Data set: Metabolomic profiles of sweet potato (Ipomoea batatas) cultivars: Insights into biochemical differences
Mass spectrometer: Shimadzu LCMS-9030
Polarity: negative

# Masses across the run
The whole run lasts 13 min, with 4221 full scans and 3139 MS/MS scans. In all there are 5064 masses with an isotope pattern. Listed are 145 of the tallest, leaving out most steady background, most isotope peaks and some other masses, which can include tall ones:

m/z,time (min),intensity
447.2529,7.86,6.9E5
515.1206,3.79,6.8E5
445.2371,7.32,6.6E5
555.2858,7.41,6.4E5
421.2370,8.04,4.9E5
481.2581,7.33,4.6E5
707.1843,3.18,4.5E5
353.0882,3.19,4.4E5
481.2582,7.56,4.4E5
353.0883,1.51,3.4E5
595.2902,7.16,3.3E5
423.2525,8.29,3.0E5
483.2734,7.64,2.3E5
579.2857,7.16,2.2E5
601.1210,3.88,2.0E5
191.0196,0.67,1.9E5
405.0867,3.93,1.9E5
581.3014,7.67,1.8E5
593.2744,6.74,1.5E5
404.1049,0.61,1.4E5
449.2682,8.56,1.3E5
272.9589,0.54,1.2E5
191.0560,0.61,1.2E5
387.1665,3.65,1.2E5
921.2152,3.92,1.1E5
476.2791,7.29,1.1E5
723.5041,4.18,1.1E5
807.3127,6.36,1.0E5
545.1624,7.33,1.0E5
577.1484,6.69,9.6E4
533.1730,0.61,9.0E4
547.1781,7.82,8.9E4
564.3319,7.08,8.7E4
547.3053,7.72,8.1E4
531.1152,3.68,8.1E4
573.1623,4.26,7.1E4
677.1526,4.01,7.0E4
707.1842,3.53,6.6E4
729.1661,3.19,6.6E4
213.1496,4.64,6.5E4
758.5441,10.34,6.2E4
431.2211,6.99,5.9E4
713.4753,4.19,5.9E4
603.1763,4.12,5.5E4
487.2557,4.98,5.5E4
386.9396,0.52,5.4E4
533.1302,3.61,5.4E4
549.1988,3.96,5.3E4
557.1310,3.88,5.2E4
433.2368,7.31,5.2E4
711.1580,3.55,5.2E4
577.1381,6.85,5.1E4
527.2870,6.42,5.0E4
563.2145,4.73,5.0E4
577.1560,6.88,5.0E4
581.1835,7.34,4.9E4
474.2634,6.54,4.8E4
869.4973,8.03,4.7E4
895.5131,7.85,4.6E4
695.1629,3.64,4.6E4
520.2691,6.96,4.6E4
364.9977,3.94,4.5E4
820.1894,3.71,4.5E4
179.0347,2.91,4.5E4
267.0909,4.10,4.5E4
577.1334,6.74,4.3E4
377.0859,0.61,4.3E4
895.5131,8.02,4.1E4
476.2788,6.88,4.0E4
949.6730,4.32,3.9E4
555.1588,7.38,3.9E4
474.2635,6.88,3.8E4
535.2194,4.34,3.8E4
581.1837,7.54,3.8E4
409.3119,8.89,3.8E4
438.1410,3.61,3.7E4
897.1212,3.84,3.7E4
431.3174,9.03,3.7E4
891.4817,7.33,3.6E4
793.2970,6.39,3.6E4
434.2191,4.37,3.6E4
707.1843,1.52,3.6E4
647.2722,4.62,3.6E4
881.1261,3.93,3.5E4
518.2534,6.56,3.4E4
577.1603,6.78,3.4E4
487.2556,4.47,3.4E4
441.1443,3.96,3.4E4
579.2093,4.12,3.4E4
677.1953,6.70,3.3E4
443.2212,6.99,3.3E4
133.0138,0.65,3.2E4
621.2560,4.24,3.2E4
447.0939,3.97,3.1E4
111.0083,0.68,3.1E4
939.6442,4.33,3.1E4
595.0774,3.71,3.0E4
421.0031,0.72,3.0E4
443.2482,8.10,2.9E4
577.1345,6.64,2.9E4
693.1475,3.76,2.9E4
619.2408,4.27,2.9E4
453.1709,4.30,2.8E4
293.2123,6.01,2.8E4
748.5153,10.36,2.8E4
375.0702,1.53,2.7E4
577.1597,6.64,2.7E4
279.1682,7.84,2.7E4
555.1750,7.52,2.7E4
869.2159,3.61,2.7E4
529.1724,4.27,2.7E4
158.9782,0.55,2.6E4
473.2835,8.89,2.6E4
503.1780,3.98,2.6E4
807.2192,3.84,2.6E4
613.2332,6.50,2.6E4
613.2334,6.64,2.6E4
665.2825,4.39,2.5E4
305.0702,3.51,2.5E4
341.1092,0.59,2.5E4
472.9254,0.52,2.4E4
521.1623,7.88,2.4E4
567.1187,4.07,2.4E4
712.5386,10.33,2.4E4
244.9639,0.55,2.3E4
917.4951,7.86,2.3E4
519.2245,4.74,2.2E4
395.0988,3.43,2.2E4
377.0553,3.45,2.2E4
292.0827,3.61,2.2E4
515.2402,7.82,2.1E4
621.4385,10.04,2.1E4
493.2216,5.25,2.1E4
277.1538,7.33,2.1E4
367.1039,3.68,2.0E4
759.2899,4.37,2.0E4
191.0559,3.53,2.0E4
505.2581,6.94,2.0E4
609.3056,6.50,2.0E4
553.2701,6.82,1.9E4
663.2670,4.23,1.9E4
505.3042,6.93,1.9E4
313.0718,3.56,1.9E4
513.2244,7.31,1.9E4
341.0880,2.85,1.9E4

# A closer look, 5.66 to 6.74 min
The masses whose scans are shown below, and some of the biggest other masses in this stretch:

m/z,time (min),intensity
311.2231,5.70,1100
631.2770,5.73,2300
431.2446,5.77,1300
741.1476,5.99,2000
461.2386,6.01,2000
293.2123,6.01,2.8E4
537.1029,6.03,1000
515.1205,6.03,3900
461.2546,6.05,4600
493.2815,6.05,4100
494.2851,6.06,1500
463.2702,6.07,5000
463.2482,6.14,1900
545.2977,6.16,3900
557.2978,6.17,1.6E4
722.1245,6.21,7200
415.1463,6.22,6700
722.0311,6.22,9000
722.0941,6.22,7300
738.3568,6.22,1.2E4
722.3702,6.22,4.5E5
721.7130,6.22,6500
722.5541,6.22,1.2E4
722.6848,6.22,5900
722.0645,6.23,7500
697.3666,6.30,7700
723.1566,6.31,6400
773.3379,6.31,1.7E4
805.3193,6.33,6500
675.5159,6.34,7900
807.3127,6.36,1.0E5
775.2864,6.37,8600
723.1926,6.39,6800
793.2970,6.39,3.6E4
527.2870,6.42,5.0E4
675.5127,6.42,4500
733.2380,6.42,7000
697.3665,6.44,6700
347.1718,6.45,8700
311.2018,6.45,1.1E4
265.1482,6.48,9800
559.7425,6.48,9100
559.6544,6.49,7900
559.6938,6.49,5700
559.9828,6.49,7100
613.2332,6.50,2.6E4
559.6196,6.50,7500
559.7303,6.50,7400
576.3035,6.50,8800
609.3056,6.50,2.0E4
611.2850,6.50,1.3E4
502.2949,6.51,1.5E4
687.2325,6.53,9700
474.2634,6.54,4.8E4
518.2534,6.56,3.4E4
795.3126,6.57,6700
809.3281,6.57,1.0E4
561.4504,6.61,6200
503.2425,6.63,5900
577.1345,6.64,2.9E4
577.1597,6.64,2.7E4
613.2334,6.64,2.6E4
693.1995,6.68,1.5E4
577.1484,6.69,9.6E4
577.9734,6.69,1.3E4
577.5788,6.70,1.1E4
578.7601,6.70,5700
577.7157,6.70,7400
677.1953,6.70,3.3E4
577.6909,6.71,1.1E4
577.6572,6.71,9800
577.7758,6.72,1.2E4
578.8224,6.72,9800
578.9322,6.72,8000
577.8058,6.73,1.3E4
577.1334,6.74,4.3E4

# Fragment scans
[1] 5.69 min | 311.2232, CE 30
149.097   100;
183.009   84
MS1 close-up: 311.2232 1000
Ion formula C18H31O4-; adduct and structure open. (p = 0.99).
Peak formulas, by exact mass:
  149.097 = C10H13O- loss of C8H18O3

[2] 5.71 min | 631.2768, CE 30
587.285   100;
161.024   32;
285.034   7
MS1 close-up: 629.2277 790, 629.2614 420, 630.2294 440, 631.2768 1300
Ion formula probably C33H43O12-. (p = 0.67).
Peak formulas, by exact mass:
  161.024 = C9H5O3-
  587.285 = C32H43O10- loss of CO2

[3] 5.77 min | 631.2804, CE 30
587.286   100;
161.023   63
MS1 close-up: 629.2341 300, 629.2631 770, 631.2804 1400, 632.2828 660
Ion formula probably C33H43O12-. (p = 0.67).
Peak formulas, by exact mass:
  587.286 = C32H43O10- loss of CO2

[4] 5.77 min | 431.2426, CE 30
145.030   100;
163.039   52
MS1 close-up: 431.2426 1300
Ion formula C25H35O6-; adduct and structure open. This scan alone may not settle the call. (p = 0.97).
Peak formulas, by exact mass:
  145.030 = C9H5O2-
  163.039 = C9H7O3-

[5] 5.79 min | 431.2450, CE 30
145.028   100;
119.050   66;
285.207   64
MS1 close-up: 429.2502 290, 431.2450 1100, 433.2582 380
Ion formula C25H35O6-; adduct and structure open. (p = 0.99).
Peak formulas, by exact mass:
  119.050 = C8H7O-
  285.207 = C16H29O4- loss of C9H6O2

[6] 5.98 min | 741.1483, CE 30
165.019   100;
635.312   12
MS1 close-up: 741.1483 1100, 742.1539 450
[M-H]- of C38H30O16; best candidate, uncertain: O=C(O)c1ccc(C(=O)OCCOC(=O)c2ccc(C(=O)OCCOC(=O)c3ccc(C(=O)OCCOC(=O)c4ccc(C(=O)O)cc4)cc3)cc2)cc1. This scan alone may not settle the call. (p = 0.51).
Ranked candidates for C38H30O16 [M-H]-:
  51% O=C(O)c1ccc(C(=O)OCCOC(=O)c2ccc(C(=O)OCCOC(=O)c3ccc(C(=O)OCCOC(=O)c4ccc(C(=O)O)cc4)cc3)cc2)cc1
  49% none of these
Peak formulas, by exact mass:
  165.019 = C8H5O4-

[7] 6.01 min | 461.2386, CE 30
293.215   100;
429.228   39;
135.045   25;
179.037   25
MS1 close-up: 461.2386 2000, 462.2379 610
Ion formula probably C22H37O10-. This scan alone may not settle the call.

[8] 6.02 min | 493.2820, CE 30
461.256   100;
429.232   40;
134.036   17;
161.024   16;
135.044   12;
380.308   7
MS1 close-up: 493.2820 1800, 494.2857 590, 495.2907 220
Losses from the precursor: CH4O to 461.256. Formula candidates: C28H37N4O4-, score 0.09. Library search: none.

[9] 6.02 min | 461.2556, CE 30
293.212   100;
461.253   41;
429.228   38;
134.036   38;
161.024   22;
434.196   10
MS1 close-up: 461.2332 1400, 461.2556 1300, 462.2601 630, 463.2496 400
Ion formula C26H37O7-; adduct and structure open. This scan alone may not settle the call. (p = 0.94) The spectrum may be mixed.
Ranked candidates for C26H38O7 [M-H]-:
  11% COC(=O)C1C(=O)C(C)=C2OC3(CC2(C)C1CO)C(C)CCC1C(C)(C)OC(=O)CCC13C
  4% Asnovolin B, COC(=O)C1C(=O)C(C)=C2OC3(CC2(CO)C1C)C(C)CCC1C(C)(C)OC(=O)CCC13C
  85% none of these
Peak formulas, by exact mass:
  134.036 = C8H6O2-•
  161.024 = C9H5O3-
  293.212 = C18H29O3- loss of C8H8O4
  429.228 = C25H33O6- loss of CH4O
  461.253 = precursor

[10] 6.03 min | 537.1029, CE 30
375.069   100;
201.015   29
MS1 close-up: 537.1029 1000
[M+Na-2H]- of C25H24O12, probably 3,4-di-O-caffeoylquinic acid, O=C(C=Cc1ccc(O)c(O)c1)OC1CC(O)(C(=O)O)CC(O)C1OC(=O)C=Cc1ccc(O)c(O)c1. Another ion of the same compound would help confirm this. (p = 0.74)

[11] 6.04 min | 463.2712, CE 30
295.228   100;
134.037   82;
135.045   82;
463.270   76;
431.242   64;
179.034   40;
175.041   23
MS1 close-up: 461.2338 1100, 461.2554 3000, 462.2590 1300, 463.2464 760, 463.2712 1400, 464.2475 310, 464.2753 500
Ion formula probably C26H39O7-. This scan alone may not settle the call. (p = 0.80).
Peak formulas, by exact mass:
  134.037 = C8H6O2-•
  135.045 = C8H7O2-
  179.034 = C9H7O4-
  295.228 = C18H31O3- loss of C8H8O4
  431.242 = C25H35O6- loss of CH4O
  463.270 = precursor

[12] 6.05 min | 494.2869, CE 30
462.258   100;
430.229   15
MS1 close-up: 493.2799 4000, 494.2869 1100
Ion formula probably C27H41O8-. What was isolated is the M+1 isotope of that ion.

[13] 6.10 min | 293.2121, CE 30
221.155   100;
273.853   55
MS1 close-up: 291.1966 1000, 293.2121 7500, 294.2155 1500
Ion formula probably C18H29O3-. May be an in-source fragment. (p = 0.83).
Peak formulas, by exact mass:
  221.155 = C14H21O2- loss of C4H8O

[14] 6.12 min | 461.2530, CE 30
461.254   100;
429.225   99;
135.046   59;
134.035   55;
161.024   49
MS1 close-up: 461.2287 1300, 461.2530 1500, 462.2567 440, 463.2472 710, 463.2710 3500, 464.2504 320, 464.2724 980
Ion formula probably C26H37O7-. (p = 0.53).
Peak formulas, by exact mass:
  161.024 = C9H5O3-
  429.225 = C25H33O6- loss of CH4O
  461.254 = precursor

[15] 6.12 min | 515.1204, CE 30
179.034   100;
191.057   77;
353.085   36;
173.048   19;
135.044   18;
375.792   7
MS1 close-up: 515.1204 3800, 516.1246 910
[M-H]- of C25H24O12, probably 3,4-di-O-caffeoylquinic acid, O=C(C=Cc1ccc(O)c(O)c1)OC1CC(O)(C(=O)O)CC(O)C1OC(=O)C=Cc1ccc(O)c(O)c1. (p = 0.70). Class: Organooxygen compounds.
Ranked candidates for C25H24O12 [M-H]-:
  70% 3,4-di-O-caffeoylquinic acid, O=C(C=Cc1ccc(O)c(O)c1)OC1CC(O)(C(=O)O)CC(O)C1OC(=O)C=Cc1ccc(O)c(O)c1
  5% Isochlorogenic acid A, O=C(C=Cc1ccc(O)c(O)c1)OC1CC(O)(C(=O)O)CC(OC(=O)C=Cc2ccc(O)c(O)c2)C1O
  25% none of these
Peak formulas, by exact mass:
  179.034 = C9H7O4- caffeate
  191.057 = C7H11O6- quinate
  353.085 = C16H17O9- loss of C9H6O3

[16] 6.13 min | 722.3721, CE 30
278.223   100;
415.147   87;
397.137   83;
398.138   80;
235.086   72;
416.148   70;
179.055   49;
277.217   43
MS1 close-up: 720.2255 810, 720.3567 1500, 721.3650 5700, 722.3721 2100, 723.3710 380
[M-H]- of C45H49N5O4, probably Vepdegestrant, O=C1CCC(N2Cc3cc(N4CCN(CC5CCN(c6ccc(C7c8ccc(O)cc8CCC7c7ccccc7)cc6)CC5)CC4)ccc3C2=O)C(=O)N1. This scan alone may not settle the call. (p = 0.72).
Ranked candidates for C45H49N5O4 [M-H]-:
  72% Vepdegestrant, O=C1CCC(N2Cc3cc(N4CCN(CC5CCN(c6ccc(C7c8ccc(O)cc8CCC7c7ccccc7)cc6)CC5)CC4)ccc3C2=O)C(=O)N1
  28% none of these
Peak formulas, by exact mass:
  277.217 = C18H29O2-
  278.223 = C16H28N3O-
  416.148 = C23H20N4O4-•

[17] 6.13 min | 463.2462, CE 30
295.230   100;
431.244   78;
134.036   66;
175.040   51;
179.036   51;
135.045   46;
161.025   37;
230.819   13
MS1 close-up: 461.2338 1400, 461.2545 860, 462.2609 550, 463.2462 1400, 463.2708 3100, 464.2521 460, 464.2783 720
Ion formula probably C22H37O10-. What was isolated is the M+2 isotope of that ion. The spectrum may be mixed.

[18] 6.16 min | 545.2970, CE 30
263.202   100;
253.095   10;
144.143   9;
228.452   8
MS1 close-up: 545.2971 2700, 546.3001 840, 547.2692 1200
Ion formula probably C27H45O11-. (p = 0.76).
Peak formulas, by exact mass:
  263.202 = C17H27O2-

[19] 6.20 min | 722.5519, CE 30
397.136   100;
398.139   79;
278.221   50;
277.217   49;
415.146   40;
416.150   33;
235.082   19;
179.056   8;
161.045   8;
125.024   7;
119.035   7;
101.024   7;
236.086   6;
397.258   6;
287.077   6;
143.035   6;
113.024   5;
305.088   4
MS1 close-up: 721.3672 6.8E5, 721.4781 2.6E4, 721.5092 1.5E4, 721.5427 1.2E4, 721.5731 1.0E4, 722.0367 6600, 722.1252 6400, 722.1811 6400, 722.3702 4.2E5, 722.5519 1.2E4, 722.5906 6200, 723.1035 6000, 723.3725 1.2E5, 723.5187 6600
By mass alone: 113.024 C5H5O3-, 101.024 C4H5O3-. No confident formula. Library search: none. The spectrum may be mixed.

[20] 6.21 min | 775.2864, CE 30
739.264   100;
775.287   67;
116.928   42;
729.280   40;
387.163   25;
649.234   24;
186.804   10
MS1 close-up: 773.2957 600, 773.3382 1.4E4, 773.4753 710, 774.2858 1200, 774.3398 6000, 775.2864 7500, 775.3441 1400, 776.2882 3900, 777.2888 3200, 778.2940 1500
Losses from the precursor: 2 H2O to 739.264, CH2O2 to 729.280. No confident formula. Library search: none.

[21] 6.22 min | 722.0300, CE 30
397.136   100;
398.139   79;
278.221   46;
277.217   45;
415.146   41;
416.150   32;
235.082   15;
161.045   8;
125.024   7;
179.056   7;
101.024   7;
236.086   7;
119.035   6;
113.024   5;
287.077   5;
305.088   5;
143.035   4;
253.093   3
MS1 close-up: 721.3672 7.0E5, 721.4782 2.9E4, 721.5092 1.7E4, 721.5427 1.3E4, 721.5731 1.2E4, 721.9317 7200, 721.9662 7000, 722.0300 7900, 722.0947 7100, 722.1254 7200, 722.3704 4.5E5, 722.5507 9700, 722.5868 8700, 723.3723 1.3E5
By mass alone: 113.024 C5H5O3-, 101.024 C4H5O3-. No confident formula. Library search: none. The spectrum may be mixed.

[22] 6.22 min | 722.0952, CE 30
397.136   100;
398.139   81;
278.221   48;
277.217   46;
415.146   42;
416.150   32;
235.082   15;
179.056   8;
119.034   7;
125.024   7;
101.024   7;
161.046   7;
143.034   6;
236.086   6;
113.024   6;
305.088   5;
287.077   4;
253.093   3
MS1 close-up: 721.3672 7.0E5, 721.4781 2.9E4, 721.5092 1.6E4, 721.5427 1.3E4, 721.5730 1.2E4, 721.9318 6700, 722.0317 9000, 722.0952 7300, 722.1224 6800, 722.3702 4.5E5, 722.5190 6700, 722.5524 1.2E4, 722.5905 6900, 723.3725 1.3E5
By mass alone: 113.024 C5H5O3-, 101.024 C4H5O3-. No confident formula. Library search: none. The spectrum may be mixed.

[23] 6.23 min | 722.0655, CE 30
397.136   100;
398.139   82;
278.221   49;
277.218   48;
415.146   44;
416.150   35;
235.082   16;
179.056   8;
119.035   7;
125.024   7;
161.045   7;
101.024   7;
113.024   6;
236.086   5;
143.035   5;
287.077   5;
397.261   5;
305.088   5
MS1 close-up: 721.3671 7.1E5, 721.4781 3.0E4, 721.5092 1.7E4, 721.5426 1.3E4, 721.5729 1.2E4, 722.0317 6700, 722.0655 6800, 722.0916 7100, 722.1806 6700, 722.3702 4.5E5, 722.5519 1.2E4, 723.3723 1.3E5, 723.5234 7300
By mass alone: 113.024 C5H5O3-, 101.024 C4H5O3-. No confident formula. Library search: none. The spectrum may be mixed.

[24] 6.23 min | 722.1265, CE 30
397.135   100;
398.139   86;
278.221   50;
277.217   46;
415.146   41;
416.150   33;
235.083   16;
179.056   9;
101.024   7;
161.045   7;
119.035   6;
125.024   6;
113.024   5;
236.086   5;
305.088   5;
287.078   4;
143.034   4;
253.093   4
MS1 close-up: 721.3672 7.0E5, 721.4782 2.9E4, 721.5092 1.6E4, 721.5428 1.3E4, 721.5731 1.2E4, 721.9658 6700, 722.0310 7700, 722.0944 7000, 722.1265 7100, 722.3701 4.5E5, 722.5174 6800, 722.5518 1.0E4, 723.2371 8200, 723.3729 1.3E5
Reads as multiply charged ion. Another ion of the same compound would help confirm this. (p = 0.90) The spectrum may be mixed.

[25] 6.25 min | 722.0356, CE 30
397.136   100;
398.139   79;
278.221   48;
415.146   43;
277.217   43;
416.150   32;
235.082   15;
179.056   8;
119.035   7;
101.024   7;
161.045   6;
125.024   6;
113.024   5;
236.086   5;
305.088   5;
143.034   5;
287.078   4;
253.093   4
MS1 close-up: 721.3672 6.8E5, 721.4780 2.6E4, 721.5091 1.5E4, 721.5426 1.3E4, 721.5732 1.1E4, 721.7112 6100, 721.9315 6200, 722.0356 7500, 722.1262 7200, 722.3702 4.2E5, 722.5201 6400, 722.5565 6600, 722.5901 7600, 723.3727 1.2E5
By mass alone: 113.024 C5H5O3-, 101.024 C4H5O3-. No confident formula. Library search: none. The spectrum may be mixed.

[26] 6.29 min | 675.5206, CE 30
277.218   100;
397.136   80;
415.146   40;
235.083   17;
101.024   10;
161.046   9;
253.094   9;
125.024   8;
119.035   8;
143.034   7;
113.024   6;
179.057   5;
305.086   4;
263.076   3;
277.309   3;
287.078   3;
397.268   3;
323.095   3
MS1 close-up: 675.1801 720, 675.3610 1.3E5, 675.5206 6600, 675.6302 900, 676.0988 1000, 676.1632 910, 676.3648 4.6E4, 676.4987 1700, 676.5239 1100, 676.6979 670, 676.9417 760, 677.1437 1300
By mass alone: 113.024 C5H5O3-, 101.024 C4H5O3-. No confident formula. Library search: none. The spectrum may be mixed.

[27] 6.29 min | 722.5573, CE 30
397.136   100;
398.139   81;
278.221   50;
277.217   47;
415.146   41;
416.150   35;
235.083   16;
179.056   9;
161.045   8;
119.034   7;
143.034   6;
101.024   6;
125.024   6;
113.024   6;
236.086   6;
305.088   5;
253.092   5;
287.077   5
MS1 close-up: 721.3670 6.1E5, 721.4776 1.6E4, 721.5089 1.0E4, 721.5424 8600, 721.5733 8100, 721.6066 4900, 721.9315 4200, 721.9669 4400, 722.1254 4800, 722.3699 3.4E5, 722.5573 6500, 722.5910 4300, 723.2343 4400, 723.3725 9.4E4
By mass alone: 125.024 C6H5O3-, 113.024 C5H5O3-, 101.024 C4H5O3-. No confident formula. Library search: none. The spectrum may be mixed.

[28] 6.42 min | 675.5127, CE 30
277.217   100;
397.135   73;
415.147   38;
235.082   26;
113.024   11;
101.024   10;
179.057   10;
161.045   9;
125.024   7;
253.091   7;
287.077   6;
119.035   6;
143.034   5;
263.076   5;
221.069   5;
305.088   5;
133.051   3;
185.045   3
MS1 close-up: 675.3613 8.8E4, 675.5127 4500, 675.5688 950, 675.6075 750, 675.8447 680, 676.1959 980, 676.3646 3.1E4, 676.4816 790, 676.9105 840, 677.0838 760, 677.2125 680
By mass alone: 113.024 C5H5O3-, 101.024 C4H5O3-. No confident formula. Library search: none. The spectrum may be mixed.

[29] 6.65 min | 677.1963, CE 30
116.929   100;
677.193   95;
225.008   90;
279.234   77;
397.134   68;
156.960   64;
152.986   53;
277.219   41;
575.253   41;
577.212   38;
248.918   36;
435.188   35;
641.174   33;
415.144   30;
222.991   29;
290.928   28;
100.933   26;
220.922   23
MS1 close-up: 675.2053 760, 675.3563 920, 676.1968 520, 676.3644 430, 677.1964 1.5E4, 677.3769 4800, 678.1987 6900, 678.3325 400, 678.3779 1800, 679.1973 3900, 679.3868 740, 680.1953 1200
Losses from the precursor: 2 H2O to 641.174. No confident formula. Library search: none.

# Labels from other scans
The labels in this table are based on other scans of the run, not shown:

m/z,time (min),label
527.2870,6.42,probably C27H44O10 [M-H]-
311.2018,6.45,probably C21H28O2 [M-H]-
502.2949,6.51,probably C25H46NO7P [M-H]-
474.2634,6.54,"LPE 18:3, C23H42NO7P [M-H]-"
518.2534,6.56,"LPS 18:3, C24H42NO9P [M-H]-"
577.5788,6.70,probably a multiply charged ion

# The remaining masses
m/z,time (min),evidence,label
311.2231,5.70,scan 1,C18H31O4-
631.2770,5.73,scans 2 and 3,tentatively C33H43O12-
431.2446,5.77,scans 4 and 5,probably C25H35O6-
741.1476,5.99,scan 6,"tentatively O=C(O)c1ccc(C(=O)OCCOC(=O)c2ccc(C(=O)OCCOC(=O)c3ccc(C(=O)OCCOC(=O)c4ccc(C(=O)O)cc4)cc3)cc2)cc1, C38H30O16 [M-H]-, usually a lab contaminant"
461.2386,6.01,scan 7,tentatively C22H37O10-
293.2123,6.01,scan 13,tentatively C18H29O3-
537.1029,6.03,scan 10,"likely 3,4-di-O-caffeoylquinic acid, C25H24O12 [M+Na-2H]-"
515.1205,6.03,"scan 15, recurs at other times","likely 3,4-di-O-caffeoylquinic acid, C25H24O12 [M-H]- (perhaps background, or a peak's tail)"
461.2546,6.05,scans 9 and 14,probably C26H37O7- (the spectrum may be mixed)
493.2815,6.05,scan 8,unknown
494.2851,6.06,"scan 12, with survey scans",probably an isotope peak of 493.2815
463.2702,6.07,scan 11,tentatively C26H39O7-
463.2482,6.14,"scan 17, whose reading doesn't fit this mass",unknown
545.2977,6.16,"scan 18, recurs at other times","tentatively C27H45O11- (perhaps background, or a peak's tail)"
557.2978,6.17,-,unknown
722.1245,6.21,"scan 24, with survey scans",probably an isotope peak of 721.7997
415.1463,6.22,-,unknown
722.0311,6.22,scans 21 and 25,unknown
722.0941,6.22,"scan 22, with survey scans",probably an isotope peak of 721.7648
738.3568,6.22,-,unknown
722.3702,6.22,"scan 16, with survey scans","probably an isotope peak of 721.3671, and not the ion that its scan alone suggests"
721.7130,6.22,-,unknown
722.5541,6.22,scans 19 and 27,unknown
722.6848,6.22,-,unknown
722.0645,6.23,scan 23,unknown
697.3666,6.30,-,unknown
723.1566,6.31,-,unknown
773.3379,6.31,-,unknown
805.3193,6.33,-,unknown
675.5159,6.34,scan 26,unknown
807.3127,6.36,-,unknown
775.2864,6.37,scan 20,unknown
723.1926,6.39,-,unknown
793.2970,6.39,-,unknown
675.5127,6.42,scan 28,unknown
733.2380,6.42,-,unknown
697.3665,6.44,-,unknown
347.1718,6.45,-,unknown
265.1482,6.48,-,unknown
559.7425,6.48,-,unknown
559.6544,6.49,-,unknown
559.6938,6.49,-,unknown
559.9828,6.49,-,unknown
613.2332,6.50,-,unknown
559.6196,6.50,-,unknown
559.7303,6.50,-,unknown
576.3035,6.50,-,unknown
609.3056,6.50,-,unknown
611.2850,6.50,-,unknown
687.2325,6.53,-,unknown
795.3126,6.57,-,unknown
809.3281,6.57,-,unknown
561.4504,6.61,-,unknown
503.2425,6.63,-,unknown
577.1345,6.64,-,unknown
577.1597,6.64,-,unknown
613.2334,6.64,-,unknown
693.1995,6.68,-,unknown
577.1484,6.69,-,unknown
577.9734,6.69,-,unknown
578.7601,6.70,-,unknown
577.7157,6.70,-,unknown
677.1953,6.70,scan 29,unknown
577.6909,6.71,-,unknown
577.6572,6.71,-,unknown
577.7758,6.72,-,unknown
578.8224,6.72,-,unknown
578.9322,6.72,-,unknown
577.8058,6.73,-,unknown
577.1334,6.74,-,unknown